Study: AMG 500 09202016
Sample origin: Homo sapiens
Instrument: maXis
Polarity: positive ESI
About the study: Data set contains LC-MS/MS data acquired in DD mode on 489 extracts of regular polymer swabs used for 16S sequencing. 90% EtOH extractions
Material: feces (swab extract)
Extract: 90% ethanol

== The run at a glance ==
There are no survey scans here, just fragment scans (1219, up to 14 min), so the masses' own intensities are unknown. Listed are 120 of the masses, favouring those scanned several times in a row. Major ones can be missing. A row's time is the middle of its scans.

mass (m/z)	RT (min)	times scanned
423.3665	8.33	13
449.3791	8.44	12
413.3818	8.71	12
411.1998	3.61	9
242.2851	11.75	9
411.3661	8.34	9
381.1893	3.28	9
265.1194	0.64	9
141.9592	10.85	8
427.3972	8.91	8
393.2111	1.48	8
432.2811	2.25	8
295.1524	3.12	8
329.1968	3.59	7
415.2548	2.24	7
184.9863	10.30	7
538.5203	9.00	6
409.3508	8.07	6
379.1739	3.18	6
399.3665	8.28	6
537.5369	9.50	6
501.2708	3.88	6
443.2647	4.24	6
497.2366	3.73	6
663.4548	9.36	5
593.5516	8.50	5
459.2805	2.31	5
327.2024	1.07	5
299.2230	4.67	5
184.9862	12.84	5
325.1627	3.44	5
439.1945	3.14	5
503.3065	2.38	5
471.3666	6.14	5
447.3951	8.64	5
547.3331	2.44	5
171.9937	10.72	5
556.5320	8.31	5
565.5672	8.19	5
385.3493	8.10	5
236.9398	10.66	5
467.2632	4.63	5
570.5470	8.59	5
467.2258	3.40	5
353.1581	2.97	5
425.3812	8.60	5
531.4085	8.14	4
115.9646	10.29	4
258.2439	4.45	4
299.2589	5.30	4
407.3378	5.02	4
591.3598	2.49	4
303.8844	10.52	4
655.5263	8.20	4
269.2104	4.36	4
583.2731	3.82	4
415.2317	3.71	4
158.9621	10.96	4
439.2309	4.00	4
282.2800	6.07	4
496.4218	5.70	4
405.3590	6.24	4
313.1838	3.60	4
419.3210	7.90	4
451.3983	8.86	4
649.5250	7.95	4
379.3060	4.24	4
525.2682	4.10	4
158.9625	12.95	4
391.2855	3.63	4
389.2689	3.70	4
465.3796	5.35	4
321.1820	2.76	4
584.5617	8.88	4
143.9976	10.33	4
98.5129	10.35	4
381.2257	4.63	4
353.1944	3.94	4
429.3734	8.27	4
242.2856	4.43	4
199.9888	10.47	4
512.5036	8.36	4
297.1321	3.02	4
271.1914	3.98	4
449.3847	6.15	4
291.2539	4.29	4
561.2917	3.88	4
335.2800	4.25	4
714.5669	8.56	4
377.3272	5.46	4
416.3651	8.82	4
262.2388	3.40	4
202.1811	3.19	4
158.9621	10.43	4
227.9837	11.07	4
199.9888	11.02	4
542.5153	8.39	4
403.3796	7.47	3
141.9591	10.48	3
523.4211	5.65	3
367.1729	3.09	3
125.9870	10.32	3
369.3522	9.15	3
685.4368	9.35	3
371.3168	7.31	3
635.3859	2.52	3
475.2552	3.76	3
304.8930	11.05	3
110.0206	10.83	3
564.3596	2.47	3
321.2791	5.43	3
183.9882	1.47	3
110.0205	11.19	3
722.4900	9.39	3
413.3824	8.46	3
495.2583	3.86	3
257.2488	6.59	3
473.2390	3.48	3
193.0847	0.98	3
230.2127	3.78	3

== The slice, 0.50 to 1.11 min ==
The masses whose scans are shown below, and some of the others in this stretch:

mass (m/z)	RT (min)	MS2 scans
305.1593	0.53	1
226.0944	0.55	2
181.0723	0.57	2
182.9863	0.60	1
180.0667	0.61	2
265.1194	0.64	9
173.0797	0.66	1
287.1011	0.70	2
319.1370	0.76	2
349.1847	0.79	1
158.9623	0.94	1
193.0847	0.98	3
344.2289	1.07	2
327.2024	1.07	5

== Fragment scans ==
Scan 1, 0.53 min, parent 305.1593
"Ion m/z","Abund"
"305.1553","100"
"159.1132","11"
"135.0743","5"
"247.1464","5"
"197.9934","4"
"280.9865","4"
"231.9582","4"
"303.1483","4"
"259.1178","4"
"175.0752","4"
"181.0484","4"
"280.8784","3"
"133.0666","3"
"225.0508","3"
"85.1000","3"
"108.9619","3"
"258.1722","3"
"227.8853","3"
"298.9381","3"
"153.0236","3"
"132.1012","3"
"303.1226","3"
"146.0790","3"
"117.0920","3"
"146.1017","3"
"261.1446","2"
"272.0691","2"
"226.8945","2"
Tentative composition C12H26NaO7+. This ion alone may not settle the call.

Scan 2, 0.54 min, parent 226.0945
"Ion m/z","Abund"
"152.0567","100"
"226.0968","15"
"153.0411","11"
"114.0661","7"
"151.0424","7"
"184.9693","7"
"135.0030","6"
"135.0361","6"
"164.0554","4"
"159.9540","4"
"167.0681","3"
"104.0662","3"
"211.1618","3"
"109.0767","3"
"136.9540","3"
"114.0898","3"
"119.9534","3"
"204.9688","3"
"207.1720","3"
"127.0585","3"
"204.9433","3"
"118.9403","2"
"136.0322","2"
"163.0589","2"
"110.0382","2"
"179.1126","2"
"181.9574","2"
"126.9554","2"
Tentatively Acyclovir, Nc1nc(O)c2ncn(COCCO)c2n1 (C8H11N5O3, [M+H]+). (p = 0.58). Class: Imidazopyrimidines.
Structure candidates for C8H11N5O3 [M+H]+, most likely first: 58% Acyclovir, Nc1nc(O)c2ncn(COCCO)c2n1; 9% 2-amino-7-(2-hydroxyethoxymethyl)-1H-purin-6-one, Nc1nc2ncn(COCCO)c2c(=O)[nH]1; 33% other
Peak formulas, by exact mass: 114.0661 C4H8N3O+; 152.0567 C5H6N5O+ loss of C3H6O2; 153.0411 C5H5N4O2+ loss of C3H7NO; 164.0554 C6H6N5O+ loss of C2H6O2

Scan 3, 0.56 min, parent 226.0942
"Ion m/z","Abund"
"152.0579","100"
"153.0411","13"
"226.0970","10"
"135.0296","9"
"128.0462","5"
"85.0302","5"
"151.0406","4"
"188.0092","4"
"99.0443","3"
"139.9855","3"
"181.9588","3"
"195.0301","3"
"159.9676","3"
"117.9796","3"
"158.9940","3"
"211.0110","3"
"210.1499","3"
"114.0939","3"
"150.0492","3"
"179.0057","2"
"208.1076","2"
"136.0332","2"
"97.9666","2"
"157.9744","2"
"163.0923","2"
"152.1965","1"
Tentatively Acyclovir, Nc1nc(O)c2ncn(COCCO)c2n1 (C8H11N5O3, [M+H]+). This scan alone may not settle the call. (p = 0.54).
Structure candidates for C8H11N5O3 [M+H]+, most likely first: 54% Acyclovir, Nc1nc(O)c2ncn(COCCO)c2n1; 8% 2-amino-7-(2-hydroxyethoxymethyl)-1H-purin-6-one, Nc1nc2ncn(COCCO)c2c(=O)[nH]1; 38% other
Peak formulas, by exact mass: 135.0296 C5H3N4O+ loss of C3H9NO2; 152.0579 C7H8N2O2+•; 153.0411 C5H5N4O2+ loss of C3H7NO

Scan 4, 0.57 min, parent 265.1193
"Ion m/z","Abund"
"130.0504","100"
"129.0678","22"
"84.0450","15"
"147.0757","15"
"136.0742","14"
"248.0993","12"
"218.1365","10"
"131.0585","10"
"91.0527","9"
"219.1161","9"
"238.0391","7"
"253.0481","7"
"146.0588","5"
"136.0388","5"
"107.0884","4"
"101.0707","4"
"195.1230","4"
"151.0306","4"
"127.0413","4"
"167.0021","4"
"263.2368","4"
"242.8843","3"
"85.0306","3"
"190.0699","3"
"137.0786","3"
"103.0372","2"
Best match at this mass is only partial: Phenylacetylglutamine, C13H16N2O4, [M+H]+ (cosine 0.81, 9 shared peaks). Tentative formulas, best first: C13H17N2O4+, score 0.63. If right, neutral C13H16N2O4, [M+H]+. Assuming C13H17N2O4+: fragments: 147.0757 C5H11N2O3+, 146.0588 C9H8NO+, 136.0388 C7H6NO2+, 130.0504 C5H8NO3+, 101.0707 C4H9N2O+, 84.0450 C4H6NO+.

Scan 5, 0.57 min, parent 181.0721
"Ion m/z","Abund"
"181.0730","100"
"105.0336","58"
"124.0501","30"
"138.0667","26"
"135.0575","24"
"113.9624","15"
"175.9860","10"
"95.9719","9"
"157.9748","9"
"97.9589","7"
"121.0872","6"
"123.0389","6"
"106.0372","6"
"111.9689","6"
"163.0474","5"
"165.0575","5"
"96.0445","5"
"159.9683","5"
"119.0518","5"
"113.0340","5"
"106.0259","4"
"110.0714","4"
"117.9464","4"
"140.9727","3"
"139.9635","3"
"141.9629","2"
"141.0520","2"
Likely formula C7H8N4O2 ([M+H]+, ion C7H9N4O2+).

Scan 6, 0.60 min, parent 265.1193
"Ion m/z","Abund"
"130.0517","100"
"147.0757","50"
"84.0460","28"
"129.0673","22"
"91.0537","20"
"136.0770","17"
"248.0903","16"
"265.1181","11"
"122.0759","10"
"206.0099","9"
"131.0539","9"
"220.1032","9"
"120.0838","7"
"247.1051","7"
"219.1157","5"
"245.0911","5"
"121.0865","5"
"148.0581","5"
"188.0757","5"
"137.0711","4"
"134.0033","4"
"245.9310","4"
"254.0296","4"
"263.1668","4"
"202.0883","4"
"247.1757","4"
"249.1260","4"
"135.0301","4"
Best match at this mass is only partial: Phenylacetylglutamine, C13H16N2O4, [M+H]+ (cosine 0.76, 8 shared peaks). Tentative formulas, best first: C13H17N2O4+, score 0.86. If right, neutral C13H16N2O4, [M+H]+. Assuming C13H17N2O4+: fragments: 248.0903 C13H14NO4+, 147.0757 C5H11N2O3+, 137.0711 C7H9N2O+, 121.0865 C5H13O3+, 91.0537 C7H7+. Neutral losses: C5H7NO3 to 136.0770.

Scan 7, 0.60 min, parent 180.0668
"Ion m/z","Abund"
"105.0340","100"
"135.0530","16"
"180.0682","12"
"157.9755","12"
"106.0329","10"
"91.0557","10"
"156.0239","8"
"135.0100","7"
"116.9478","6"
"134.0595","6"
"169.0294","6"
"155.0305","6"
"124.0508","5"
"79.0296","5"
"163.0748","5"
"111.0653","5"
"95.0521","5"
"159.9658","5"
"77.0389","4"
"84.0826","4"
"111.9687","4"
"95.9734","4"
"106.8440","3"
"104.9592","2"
Tentative composition C9H10NO3+. This scan alone may not settle the call. (p = 0.61).
Peak formulas, by exact mass: 77.0389 C6H5+; 105.0340 C7H5O+ loss of C2H5NO2; 134.0595 C8H8NO+ loss of CH2O2

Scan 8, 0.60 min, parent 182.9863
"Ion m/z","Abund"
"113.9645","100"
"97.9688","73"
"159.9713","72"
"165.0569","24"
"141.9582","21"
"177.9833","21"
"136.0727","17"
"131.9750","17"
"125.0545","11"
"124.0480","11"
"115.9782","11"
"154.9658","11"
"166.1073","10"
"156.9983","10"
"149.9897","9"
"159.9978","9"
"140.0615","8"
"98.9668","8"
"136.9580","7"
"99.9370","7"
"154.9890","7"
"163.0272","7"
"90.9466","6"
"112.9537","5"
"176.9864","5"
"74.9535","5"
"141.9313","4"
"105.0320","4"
Reads as inorganic or metal-containing ion. (p = 0.80)

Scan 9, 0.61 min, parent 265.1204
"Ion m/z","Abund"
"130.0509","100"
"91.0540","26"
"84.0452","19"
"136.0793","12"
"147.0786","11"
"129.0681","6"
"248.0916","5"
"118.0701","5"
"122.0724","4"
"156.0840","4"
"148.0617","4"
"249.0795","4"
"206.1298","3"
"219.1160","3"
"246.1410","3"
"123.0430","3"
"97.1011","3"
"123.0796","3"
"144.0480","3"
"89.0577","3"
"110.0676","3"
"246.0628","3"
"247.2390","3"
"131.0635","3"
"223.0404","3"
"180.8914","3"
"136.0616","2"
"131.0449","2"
Low-mass fragments fit 91.0540 C7H7+, 84.0452 C4H6NO+.

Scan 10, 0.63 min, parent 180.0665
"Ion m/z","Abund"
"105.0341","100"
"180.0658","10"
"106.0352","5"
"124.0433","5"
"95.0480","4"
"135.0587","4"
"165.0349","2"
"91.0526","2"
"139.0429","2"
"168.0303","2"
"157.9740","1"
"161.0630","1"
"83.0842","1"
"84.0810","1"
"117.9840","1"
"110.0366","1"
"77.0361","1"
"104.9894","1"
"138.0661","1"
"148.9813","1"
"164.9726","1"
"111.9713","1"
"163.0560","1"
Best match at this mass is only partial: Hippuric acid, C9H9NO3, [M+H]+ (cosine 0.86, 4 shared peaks). Tentative formulas, best first: C9H10NO3+, score 0.60. If right, neutral C9H9NO3, [M+H]+. Assuming C9H10NO3+: fragments: 105.0341 C7H5O+, 95.0480 C6H7O+. Neutral losses: C2H5NO2 to 105.0341.

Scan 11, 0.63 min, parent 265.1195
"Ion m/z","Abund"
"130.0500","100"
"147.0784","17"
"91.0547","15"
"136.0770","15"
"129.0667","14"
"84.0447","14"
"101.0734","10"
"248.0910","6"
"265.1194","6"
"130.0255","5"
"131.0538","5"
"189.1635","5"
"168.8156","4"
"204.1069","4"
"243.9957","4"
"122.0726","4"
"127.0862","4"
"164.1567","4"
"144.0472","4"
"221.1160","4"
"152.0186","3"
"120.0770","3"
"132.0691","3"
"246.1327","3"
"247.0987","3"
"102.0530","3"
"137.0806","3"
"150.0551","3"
Likely Phenylacetylglutamine, NC(=O)CCC(NC(=O)Cc1ccccc1)C(=O)O (C13H16N2O4, [M+H]+). (p = 0.75). Class: Carboxylic acids and derivatives.
Structure candidates for C13H16N2O4 [M+H]+, most likely first: 75% Phenylacetylglutamine, NC(=O)CCC(NC(=O)Cc1ccccc1)C(=O)O; 25% other
Peak formulas, by exact mass: 84.0447 C4H6NO+; 91.0547 C7H7+ benzyl/tropylium; 129.0667 C5H9N2O2+; 130.0500 C5H8NO3+ (piece *C(CCC(N)=O)C(=O)O); 248.0910 C13H14NO4+ loss of NH3; 265.1194 C13H17N2O4+ (precursor)

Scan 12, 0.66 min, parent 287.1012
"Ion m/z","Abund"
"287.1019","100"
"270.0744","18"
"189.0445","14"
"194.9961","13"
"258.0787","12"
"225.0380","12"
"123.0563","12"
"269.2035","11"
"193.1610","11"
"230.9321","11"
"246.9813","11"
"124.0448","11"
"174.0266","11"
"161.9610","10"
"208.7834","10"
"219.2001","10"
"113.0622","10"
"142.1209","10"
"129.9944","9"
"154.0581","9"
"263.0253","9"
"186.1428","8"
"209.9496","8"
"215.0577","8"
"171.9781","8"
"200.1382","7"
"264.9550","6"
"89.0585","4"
Comes out with scan 11, and the two masses fit one molecule, C13H16N2O4, as [M+H]+ there and [M+Na]+ here. The ion is then C13H16N2NaO4+.

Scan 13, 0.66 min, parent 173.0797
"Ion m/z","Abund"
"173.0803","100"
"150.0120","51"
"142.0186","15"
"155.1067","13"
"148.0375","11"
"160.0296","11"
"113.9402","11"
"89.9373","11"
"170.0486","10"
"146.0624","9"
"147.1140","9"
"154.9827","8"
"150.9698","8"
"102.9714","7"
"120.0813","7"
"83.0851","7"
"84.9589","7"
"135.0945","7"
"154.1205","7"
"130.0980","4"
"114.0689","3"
Low-mass fragments fit 120.0813 C8H10N+, 83.0851 C6H11+.

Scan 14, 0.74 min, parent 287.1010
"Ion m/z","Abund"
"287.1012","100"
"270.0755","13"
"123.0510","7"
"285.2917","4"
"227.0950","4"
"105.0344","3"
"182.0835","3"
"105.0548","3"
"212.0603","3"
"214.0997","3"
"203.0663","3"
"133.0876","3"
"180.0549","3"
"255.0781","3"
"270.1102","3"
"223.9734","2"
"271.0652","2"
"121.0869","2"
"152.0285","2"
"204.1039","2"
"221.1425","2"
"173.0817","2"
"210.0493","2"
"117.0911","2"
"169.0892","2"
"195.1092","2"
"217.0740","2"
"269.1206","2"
Elutes with scan 11, and the two masses fit one molecule, C13H16N2O4, as [M+H]+ there and [M+Na]+ here. Without that clue: Low-mass fragments fit 117.0911 C6H13O2+, 105.0548 C4H9O3+.

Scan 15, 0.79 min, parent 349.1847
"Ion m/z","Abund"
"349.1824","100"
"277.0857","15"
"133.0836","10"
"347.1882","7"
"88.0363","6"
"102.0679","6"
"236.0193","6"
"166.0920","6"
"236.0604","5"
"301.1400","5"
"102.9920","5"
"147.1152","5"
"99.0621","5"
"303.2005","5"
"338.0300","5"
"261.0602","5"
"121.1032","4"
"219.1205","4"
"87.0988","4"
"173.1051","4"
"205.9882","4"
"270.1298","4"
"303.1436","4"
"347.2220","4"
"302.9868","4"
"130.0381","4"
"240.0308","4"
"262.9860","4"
Tentative composition C14H30NaO8+. This ion alone may not settle the call.

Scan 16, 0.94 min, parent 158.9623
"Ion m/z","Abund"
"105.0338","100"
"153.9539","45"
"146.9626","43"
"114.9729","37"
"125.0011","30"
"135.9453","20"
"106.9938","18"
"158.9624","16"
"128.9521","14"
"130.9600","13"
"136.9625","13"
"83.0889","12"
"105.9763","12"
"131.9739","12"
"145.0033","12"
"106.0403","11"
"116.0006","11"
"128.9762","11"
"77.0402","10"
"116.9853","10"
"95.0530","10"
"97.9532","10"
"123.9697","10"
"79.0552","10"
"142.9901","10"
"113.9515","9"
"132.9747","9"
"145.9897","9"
Neutral losses: CH2O to 128.9521, CO2 to 114.9729.

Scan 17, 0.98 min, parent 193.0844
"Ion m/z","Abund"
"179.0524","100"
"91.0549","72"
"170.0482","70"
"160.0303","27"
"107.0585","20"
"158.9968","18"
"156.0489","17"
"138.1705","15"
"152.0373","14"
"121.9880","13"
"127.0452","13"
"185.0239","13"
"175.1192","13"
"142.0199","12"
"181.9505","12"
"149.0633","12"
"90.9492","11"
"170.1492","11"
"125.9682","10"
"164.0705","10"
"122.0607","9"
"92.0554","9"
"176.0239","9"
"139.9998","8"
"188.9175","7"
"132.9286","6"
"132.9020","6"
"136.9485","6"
Low-mass fragments fit 122.0607 C7H8NO+.

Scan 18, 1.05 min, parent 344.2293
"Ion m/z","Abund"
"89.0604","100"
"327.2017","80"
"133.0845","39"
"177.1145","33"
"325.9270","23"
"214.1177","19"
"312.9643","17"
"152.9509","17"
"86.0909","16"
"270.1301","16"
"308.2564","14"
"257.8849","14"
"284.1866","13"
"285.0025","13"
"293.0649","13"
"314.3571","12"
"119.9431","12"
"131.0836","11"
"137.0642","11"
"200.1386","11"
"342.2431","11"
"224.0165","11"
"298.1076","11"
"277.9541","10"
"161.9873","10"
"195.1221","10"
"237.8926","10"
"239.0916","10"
Tentative composition C14H34NO8+. This scan alone may not settle the call.

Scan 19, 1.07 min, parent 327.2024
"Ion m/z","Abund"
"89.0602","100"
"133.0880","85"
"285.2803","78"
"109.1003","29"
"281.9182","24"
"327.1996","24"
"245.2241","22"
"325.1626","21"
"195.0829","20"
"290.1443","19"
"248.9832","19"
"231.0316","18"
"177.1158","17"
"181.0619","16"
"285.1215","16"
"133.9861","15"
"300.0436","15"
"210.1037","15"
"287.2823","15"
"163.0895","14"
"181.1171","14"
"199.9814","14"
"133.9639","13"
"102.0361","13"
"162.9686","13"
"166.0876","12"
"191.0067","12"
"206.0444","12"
Tentatively heptaethylene glycol, OCCOCCOCCOCCOCCOCCOCCO (C14H30O8, [M+H]+). Much of the strong signal is not assigned to this ion.

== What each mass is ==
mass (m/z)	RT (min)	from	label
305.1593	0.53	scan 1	tentatively C12H26NaO7+
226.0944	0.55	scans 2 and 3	tentatively Acyclovir, C8H11N5O3 [M+H]+
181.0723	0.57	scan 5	probably C7H8N4O2 [M+H]+
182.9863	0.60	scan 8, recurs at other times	probably an inorganic or metal-containing ion (perhaps background, or a peak's tail)
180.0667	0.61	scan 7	tentatively C9H10NO3+
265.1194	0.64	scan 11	likely Phenylacetylglutamine, C13H16N2O4 [M+H]+
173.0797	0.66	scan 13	unknown
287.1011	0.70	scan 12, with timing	probably [M+Na]+ of the molecule that gives 265.1194 (likely Phenylacetylglutamine)
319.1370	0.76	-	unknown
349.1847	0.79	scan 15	tentatively C14H30NaO8+
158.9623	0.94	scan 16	unknown
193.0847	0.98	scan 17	unknown
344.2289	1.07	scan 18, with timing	probably [M+NH4]+ of the molecule that gives 327.2024 (tentatively heptaethylene glycol), usually a lab contaminant
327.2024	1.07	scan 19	tentatively heptaethylene glycol, C14H30O8 [M+H]+ (the spectrum may be mixed), usually a lab contaminant

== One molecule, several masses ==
- At 0.64 min, 2 masses probably come from one molecule, likely Phenylacetylglutamine (C13H16N2O4): 265.1194 [M+H]+ and 287.1011 [M+Na]+.
- At 1.07 min, 2 masses probably come from one molecule, tentatively heptaethylene glycol (C14H30O8), usually a lab contaminant: 327.2024 [M+H]+ and 344.2289 [M+NH4]+.